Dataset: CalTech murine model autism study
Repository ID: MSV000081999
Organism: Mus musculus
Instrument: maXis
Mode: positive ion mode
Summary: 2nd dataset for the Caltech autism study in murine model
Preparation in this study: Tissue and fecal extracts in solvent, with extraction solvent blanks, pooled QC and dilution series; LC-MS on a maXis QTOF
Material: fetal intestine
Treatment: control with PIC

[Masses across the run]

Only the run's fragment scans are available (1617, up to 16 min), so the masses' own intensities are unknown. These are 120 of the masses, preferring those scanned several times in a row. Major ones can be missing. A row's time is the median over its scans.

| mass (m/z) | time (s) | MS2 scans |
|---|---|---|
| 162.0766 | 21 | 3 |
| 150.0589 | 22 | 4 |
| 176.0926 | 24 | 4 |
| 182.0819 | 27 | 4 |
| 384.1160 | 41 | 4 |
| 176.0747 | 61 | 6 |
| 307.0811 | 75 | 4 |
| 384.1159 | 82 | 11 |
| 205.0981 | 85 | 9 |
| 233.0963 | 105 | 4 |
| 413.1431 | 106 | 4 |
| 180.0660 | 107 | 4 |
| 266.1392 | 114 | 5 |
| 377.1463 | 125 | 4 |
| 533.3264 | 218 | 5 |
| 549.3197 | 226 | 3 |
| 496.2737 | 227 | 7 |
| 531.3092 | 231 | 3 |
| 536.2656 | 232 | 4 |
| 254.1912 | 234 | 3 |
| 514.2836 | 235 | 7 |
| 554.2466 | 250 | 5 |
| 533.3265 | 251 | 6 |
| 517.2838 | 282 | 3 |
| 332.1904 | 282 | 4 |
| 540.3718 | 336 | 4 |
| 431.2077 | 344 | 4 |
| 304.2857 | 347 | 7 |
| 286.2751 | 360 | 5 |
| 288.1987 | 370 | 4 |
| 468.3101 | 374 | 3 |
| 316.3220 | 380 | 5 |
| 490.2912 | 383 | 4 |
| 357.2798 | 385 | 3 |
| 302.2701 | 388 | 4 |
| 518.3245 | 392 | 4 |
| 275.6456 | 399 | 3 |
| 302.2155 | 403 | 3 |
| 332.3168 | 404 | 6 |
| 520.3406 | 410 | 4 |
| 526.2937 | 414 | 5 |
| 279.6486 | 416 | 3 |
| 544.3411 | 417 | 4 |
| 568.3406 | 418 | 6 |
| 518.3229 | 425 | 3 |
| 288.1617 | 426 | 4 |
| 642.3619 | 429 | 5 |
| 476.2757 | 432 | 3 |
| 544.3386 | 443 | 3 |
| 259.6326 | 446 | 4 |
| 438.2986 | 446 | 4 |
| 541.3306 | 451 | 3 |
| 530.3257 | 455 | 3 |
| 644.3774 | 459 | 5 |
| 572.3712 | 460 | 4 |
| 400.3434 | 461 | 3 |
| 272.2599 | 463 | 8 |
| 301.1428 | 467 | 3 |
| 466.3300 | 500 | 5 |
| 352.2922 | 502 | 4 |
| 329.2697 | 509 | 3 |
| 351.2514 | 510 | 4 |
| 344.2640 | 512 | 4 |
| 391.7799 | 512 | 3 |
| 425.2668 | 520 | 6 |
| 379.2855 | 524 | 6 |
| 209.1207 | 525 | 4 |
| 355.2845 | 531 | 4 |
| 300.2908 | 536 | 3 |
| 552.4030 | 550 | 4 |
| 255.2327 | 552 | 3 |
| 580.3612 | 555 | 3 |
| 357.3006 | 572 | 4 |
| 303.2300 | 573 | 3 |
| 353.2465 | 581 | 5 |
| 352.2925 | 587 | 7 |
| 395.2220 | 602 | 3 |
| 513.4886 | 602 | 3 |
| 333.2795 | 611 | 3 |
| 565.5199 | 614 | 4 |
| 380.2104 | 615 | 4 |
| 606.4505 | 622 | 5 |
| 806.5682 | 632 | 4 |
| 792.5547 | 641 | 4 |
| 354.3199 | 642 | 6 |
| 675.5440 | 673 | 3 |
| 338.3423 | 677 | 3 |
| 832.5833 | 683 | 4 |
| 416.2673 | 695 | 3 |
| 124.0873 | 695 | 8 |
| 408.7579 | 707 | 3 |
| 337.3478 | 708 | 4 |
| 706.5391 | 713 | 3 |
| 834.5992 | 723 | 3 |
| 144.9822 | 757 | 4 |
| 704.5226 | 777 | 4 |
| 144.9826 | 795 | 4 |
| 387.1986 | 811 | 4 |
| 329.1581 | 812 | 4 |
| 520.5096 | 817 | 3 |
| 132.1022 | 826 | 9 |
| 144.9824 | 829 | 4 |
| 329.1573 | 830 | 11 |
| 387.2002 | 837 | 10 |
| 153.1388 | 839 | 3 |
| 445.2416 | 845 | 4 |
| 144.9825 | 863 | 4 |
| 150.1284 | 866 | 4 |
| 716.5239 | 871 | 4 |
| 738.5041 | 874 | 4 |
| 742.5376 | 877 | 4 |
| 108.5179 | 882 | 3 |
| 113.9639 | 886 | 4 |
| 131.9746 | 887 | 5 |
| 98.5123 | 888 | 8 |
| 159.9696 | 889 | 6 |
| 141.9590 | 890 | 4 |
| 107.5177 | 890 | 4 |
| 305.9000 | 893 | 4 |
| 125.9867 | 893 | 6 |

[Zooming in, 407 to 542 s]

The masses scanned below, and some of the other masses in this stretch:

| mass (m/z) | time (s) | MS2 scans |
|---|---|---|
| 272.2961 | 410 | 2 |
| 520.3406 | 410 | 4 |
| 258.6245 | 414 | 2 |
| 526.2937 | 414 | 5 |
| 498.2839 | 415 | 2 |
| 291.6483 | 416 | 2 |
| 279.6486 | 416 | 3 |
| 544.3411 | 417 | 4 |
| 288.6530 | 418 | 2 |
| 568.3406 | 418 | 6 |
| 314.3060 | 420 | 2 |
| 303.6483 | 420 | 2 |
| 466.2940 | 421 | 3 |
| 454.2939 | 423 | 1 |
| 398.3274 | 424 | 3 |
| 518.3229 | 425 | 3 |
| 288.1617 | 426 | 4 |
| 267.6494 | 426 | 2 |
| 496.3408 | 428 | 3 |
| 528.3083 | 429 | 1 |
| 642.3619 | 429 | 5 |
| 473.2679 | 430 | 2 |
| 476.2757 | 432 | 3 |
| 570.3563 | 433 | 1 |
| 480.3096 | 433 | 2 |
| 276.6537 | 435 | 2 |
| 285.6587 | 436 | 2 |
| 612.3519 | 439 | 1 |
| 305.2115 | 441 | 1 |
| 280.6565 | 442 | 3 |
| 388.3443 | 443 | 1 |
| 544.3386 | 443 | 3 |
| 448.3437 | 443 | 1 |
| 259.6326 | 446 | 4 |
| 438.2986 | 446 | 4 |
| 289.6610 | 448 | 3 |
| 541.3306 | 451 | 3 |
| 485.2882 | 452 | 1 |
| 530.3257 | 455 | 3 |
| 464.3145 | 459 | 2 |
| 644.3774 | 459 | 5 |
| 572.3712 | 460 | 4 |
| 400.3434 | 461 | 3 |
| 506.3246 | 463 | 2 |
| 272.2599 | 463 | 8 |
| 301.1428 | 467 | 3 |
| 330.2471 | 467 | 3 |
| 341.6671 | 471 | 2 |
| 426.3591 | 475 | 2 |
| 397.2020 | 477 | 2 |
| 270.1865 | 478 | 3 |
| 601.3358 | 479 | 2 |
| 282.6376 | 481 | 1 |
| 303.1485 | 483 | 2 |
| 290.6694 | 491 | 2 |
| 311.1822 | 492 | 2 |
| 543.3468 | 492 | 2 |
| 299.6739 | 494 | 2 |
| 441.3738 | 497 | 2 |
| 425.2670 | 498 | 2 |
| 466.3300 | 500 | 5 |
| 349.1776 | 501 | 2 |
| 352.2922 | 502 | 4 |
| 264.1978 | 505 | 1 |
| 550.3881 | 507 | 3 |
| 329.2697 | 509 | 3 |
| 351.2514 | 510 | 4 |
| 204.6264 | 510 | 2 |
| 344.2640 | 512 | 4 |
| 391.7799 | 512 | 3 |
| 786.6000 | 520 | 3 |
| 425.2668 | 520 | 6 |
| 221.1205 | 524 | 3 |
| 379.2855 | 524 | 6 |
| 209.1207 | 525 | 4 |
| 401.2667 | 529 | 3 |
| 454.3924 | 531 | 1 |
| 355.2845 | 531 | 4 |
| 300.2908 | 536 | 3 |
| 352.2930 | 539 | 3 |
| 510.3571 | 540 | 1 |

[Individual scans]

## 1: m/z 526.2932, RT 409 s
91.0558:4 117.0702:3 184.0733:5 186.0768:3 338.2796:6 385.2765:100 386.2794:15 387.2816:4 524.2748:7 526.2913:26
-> Fragments are those of a lysophosphatidylethanolamine. Mass fits LPE 22:6, C27H44NO7P, as [M+H]+.
Fragment ions: 385.2765 C25H37O3+ | 526.2913 precursor

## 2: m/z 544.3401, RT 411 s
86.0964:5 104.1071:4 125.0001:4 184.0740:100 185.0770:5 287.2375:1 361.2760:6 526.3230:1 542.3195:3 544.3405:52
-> Lipid: LPC 20:4 (C28H50NO7P, [M+H]+). The chain is known only by its carbons and double bonds.
Fragment ions: 86.0964 C5H12N+ | 104.1071 C5H14NO+ | 125.0001 C2H6O4P+ | 184.0740 C5H15NO4P+ | 361.2760 C23H37O3+ | 544.3405 precursor

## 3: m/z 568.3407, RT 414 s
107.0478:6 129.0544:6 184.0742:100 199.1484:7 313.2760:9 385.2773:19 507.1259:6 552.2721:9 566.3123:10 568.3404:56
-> lysophosphatidylcholine; LPC 22:6; C30H50NO7P; [M+H]+.
Fragment ions: 129.0544 C6H9O3+ | 184.0742 C5H15NO4P+ | 199.1484 C15H19+ | 313.2760 C19H37O3+ | 385.2773 C28H35N+• | 568.3404 precursor

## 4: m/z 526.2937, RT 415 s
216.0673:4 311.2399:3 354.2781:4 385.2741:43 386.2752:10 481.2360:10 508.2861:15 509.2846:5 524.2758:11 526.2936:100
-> Level 3: LPE 22:6 | C27H44NO7P | [M+H]+. The chain is known only by its carbons and double bonds.
Fragment ions: 385.2741 C25H37O3+ | 481.2360 C25H38O7P+ loss of C2H7N | 526.2936 precursor

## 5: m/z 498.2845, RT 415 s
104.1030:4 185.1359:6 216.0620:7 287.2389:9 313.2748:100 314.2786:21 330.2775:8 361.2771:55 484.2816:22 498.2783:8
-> Ion formula C22H45NO9P+; adduct and structure open.
Fragment ions: 287.2389 C20H31O+ | 313.2748 C19H37O3+ | 498.2783 precursor

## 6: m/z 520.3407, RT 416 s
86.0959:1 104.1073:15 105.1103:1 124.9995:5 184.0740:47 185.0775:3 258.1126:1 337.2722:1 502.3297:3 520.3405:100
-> [M+H]+ of LPC 18:2, C26H50NO7P (rule-based lipid annotation). Double-bond position and branching are not determined.
Fragment ions: 104.1073 C5H14NO+ | 124.9995 C2H6O4P+ | 184.0740 C5H15NO4P+ | 502.3297 C26H49NO6P+ loss of H2O | 520.3405 precursor

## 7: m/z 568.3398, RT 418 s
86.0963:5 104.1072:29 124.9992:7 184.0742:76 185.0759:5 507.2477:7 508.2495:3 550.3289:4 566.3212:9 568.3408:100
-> Fragments are those of a lysophosphatidylcholine. Mass fits LPC 22:6, C30H50NO7P, as [M+H]+.
Fragment ions: 86.0963 C5H12N+ | 104.1072 C5H14NO+ | 124.9992 C2H6O4P+ | 184.0742 C5H15NO4P+ | 550.3289 C30H49NO6P+ loss of H2O | 568.3408 precursor

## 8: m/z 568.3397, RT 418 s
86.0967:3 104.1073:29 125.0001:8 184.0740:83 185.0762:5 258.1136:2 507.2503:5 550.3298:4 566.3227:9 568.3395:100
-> lysophosphatidylcholine; LPC 22:6; C30H50NO7P; [M+H]+.
Fragment ions: 104.1073 C5H14NO+ | 125.0001 C2H6O4P+ | 184.0740 C5H15NO4P+ | 550.3298 C30H49NO6P+ loss of H2O | 568.3395 precursor

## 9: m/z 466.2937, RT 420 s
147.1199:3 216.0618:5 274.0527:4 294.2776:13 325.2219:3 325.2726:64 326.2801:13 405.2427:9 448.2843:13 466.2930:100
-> Lipid: LPE 17:1 (C22H44NO7P, [M+H]+).
Fragment ions: 405.2427 C20H38O6P+ loss of C2H7NO | 448.2843 C22H43NO6P+ loss of H2O | 466.2930 precursor

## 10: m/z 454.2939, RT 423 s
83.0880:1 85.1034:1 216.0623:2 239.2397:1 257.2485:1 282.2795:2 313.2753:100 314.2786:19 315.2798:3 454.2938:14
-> [M+H]+ of LPE 16:0, C21H44NO7P (rule-based lipid annotation). Branching and the place of the chain on the backbone are not determined.
Fragment ions: 313.2753 C19H37O3+ | 454.2938 precursor

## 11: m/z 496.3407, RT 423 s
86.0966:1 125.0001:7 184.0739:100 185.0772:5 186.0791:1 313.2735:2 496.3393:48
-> Ion formula C24H51NO7P+; adduct and structure open.
Fragment ions: 125.0001 C2H6O4P+ | 184.0739 C5H15NO4P+ | 496.3393 precursor

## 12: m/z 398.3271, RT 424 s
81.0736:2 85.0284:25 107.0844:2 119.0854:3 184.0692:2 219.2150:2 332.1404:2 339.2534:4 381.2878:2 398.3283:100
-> acylcarnitine; CAR 16:1; C23H43NO4; [M+H]+.
Fragment ions: 85.0284 C4H5O2+ | 119.0854 C9H11+ | 339.2534 C20H35O4+ loss of C3H9N | 398.3283 precursor

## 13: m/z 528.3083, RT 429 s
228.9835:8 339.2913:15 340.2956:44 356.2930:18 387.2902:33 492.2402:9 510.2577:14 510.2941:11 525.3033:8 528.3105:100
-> [M+H]+ of LPE 22:5, C27H46NO7P (rule-based lipid annotation). The chain is known only by its carbons and double bonds.
Fragment ions: 339.2913 C21H39O3+ | 387.2902 C25H39O3+ | 528.3105 precursor

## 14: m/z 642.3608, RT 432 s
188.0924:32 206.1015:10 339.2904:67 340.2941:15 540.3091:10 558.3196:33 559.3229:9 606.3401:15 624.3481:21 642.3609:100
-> Formula C33H45F2N7O4 ([M+H]+), rings plus double bonds: 14. No structure assigned.
Fragment ions: 188.0924 C8H14NO4+ | 339.2904 C21H39O3+ | 606.3401 C33H42F2N7O2+ loss of 2 H2O | 624.3481 C33H44F2N7O3+ loss of H2O | 642.3609 precursor

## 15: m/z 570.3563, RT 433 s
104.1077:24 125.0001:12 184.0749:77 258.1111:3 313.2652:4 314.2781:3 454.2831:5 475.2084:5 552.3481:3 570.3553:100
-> Lipid: LPC 22:5 (C30H52NO7P, [M+H]+). The chain is known only by its carbons and double bonds.
Fragment ions: 104.1077 C5H14NO+ | 125.0001 C2H6O4P+ | 258.1111 C8H21NO6P+ | 552.3481 C30H51NO6P+ loss of H2O | 570.3553 precursor

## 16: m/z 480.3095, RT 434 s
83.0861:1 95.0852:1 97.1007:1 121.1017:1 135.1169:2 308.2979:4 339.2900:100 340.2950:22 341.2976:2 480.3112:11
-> [M+H]+ of LPE 18:1, C23H46NO7P (rule-based lipid annotation).
Fragment ions: 339.2900 C21H39O3+ | 480.3112 precursor

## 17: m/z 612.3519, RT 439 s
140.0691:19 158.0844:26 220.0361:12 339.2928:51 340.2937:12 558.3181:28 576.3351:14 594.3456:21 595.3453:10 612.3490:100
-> Unknown.

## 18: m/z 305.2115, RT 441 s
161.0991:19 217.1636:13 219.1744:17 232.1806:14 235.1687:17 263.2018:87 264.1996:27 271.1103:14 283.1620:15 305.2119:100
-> Ion formula probably C19H29O3+.

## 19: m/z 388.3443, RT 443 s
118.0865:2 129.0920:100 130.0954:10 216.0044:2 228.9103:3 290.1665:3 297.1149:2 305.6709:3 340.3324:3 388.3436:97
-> By mass alone: 129.0920 C7H13O2+. Tentative formulas, best first: C22H46NO4+ 0.15.

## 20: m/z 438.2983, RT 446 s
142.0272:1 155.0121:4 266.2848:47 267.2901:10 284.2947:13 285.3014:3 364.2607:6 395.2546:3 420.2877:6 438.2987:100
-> Lipid LPE O-16:1 (C21H44NO6P, [M+H]+); chains and positions are not fixed.
Fragment ions: 266.2848 C18H36N+ | 284.2947 C18H38NO+ | 364.2607 C18H39NO4P+ loss of C3H6O2 | 420.2877 C21H43NO5P+ loss of H2O | 438.2987 precursor

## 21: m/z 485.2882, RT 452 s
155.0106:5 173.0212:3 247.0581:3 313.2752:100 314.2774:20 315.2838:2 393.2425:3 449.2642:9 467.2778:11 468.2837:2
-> [M+H]+ of LPG 16:0, C22H45O9P; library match, given at the level the spectrum supports.
Fragment ions: 155.0106 C3H8O5P+ | 173.0212 C3H10O6P+ | 247.0581 C6H16O8P+ | 313.2752 C19H37O3+ | 393.2425 C19H38O6P+ loss of C3H8O3

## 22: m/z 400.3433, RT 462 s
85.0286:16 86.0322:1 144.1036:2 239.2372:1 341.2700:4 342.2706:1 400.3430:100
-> [M+H]+ of CAR 16:0, C23H45NO4 (rule-based lipid annotation). Branching and the place of the chain on the backbone are not determined.
Fragment ions: 85.0286 C4H5O2+ | 239.2372 C16H31O+ | 341.2700 C20H37O4+ loss of C3H9N | 400.3430 precursor

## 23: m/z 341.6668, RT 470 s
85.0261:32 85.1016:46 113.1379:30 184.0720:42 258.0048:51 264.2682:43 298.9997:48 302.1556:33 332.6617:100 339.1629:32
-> By mass alone: 85.1016 C6H13+.

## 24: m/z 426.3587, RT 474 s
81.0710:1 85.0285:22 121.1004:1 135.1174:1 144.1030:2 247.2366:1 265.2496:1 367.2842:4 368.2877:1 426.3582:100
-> Level 3: CAR 18:1 | C25H47NO4 | [M+H]+.
Fragment ions: 81.0710 C6H9+ | 85.0285 C4H5O2+ | 135.1174 C10H15+ | 144.1030 C7H14NO2+ | 367.2842 C22H39O4+ loss of C3H9N | 426.3582 precursor

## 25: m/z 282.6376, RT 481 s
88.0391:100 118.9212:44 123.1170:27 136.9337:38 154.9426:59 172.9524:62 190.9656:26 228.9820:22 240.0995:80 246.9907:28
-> Unassigned.

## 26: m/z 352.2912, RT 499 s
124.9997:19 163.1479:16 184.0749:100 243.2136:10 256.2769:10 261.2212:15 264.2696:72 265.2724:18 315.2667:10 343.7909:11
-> Not annotated.

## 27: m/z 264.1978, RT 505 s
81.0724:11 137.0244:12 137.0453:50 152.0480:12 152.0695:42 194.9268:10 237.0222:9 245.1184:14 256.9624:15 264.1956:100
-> Ion formula probably C16H26NO2+. Possibly formed in the source.

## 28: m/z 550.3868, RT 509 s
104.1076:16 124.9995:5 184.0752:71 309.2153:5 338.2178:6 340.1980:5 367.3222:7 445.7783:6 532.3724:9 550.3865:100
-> [M+H]+ of LPC 20:1, C28H56NO7P (rule-based lipid annotation). The chain is known only by its carbons and double bonds.
Fragment ions: 104.1076 C5H14NO+ | 124.9995 C2H6O4P+ | 184.0752 C12H10NO+ | 367.3222 C23H43O3+ | 550.3865 precursor

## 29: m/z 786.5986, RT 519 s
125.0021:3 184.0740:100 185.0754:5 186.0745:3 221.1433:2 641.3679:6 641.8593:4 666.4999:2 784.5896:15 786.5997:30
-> phosphatidylcholine; PC 36:2; C44H84NO8P; [M+H]+. Sum composition; the individual chains are not resolved.
Fragment ions: 184.0740 C5H15NO4P+ | 786.5997 precursor

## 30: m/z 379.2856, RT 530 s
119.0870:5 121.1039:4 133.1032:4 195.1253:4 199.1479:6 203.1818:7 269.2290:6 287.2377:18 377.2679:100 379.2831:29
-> Ion formula probably C23H39O4+. A better scan would help confirm this.

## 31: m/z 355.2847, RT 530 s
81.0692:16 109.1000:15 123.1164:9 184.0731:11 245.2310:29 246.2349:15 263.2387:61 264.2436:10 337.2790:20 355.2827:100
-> Unknown.

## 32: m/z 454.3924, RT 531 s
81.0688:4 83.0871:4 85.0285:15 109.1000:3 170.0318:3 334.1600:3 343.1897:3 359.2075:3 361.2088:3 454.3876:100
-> By mass alone: 85.0285 C4H5O2+.

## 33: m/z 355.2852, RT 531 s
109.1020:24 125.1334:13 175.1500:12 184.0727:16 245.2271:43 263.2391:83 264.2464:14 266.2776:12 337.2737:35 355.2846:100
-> Ion formula C21H39O4+; adduct and structure open. A better scan would help confirm this.

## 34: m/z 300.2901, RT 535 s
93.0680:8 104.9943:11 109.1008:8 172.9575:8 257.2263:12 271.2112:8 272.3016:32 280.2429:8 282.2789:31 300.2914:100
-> Ion formula C18H38NO2+; adduct and structure open.

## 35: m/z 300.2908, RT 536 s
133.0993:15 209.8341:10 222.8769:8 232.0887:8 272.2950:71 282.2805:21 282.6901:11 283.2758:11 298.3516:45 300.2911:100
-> Ion C18H38NO2+, likely [M+H]+ of C18H37NO2; structure open.

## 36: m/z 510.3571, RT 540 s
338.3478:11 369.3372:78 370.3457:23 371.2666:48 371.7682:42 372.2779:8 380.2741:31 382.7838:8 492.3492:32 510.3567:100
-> Ion formula probably C25H53NO7P+.

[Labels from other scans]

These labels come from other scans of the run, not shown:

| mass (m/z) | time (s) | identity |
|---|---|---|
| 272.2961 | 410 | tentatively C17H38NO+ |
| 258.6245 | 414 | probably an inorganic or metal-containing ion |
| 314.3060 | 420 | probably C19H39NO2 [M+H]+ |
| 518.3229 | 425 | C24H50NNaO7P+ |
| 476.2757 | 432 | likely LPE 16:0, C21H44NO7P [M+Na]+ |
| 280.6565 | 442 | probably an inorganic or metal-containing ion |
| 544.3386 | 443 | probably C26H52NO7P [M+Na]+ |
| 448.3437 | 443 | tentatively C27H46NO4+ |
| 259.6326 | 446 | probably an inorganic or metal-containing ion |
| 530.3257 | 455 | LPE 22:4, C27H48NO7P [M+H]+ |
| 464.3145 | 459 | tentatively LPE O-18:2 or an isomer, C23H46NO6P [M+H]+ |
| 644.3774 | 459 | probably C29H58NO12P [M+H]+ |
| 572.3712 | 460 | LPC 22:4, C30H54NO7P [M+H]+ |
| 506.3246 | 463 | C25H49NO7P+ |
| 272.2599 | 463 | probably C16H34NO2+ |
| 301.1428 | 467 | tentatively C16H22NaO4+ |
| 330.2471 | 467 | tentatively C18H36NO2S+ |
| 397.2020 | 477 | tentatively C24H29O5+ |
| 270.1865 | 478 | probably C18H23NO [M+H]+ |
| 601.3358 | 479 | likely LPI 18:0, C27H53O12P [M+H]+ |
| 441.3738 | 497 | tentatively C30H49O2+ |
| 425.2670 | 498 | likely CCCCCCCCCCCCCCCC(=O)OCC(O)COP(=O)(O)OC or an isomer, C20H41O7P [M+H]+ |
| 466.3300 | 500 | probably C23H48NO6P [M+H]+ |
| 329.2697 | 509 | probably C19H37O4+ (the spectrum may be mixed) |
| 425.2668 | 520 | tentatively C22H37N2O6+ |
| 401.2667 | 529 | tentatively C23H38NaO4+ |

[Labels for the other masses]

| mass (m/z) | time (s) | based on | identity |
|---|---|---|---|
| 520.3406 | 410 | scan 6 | LPC 18:2, C26H50NO7P [M+H]+ |
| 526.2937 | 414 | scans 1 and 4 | LPE 22:6, C27H44NO7P [M+H]+ |
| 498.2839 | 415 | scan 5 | C22H45NO9P+ |
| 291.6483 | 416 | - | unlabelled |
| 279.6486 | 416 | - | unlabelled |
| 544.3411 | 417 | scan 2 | LPC 20:4, C28H50NO7P [M+H]+ |
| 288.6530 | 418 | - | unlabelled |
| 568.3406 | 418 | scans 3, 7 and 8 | LPC 22:6, C30H50NO7P [M+H]+ |
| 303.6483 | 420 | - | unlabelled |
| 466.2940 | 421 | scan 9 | LPE 17:1, C22H44NO7P [M+H]+ |
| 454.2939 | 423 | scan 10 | LPE 16:0, C21H44NO7P [M+H]+ |
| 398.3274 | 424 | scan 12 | CAR 16:1, C23H43NO4 [M+H]+ |
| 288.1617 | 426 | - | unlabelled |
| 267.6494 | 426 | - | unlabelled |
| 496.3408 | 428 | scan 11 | C24H51NO7P+ |
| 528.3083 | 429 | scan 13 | LPE 22:5, C27H46NO7P [M+H]+ |
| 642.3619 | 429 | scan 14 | probably C33H45F2N7O4 [M+H]+ |
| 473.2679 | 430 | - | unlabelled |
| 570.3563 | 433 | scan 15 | LPC 22:5, C30H52NO7P [M+H]+ |
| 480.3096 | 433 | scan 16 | LPE 18:1, C23H46NO7P [M+H]+ |
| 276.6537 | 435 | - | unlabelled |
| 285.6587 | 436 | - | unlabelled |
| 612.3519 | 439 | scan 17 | unlabelled |
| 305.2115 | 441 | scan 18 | tentatively C19H29O3+ |
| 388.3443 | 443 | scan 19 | unlabelled |
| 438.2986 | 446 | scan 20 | LPE O-16:1, C21H44NO6P [M+H]+ |
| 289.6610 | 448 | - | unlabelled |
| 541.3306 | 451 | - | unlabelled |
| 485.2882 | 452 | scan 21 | putatively LPG 16:0, C22H45O9P [M+H]+ |
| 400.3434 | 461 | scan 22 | CAR 16:0, C23H45NO4 [M+H]+ |
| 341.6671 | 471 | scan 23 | unlabelled |
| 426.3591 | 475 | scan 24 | CAR 18:1, C25H47NO4 [M+H]+ |
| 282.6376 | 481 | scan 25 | unlabelled |
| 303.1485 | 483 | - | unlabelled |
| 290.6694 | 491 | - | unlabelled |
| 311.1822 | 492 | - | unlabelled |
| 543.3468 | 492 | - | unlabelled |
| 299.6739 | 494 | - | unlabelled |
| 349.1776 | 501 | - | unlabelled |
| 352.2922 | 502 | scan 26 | unlabelled |
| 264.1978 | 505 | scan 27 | tentatively C16H26NO2+ |
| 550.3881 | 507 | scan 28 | LPC 20:1, C28H56NO7P [M+H]+ |
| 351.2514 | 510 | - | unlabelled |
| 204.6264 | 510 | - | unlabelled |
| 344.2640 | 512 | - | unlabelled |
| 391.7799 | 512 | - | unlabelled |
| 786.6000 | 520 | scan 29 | PC 36:2, C44H84NO8P [M+H]+ |
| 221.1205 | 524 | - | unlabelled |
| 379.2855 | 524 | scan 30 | tentatively C23H39O4+ |
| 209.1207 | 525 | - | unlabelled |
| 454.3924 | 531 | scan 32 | unlabelled |
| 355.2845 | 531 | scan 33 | probably C21H39O4+ |
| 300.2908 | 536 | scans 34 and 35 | probably C18H37NO2 [M+H]+ |
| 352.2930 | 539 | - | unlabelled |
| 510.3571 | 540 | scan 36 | tentatively C25H53NO7P+ |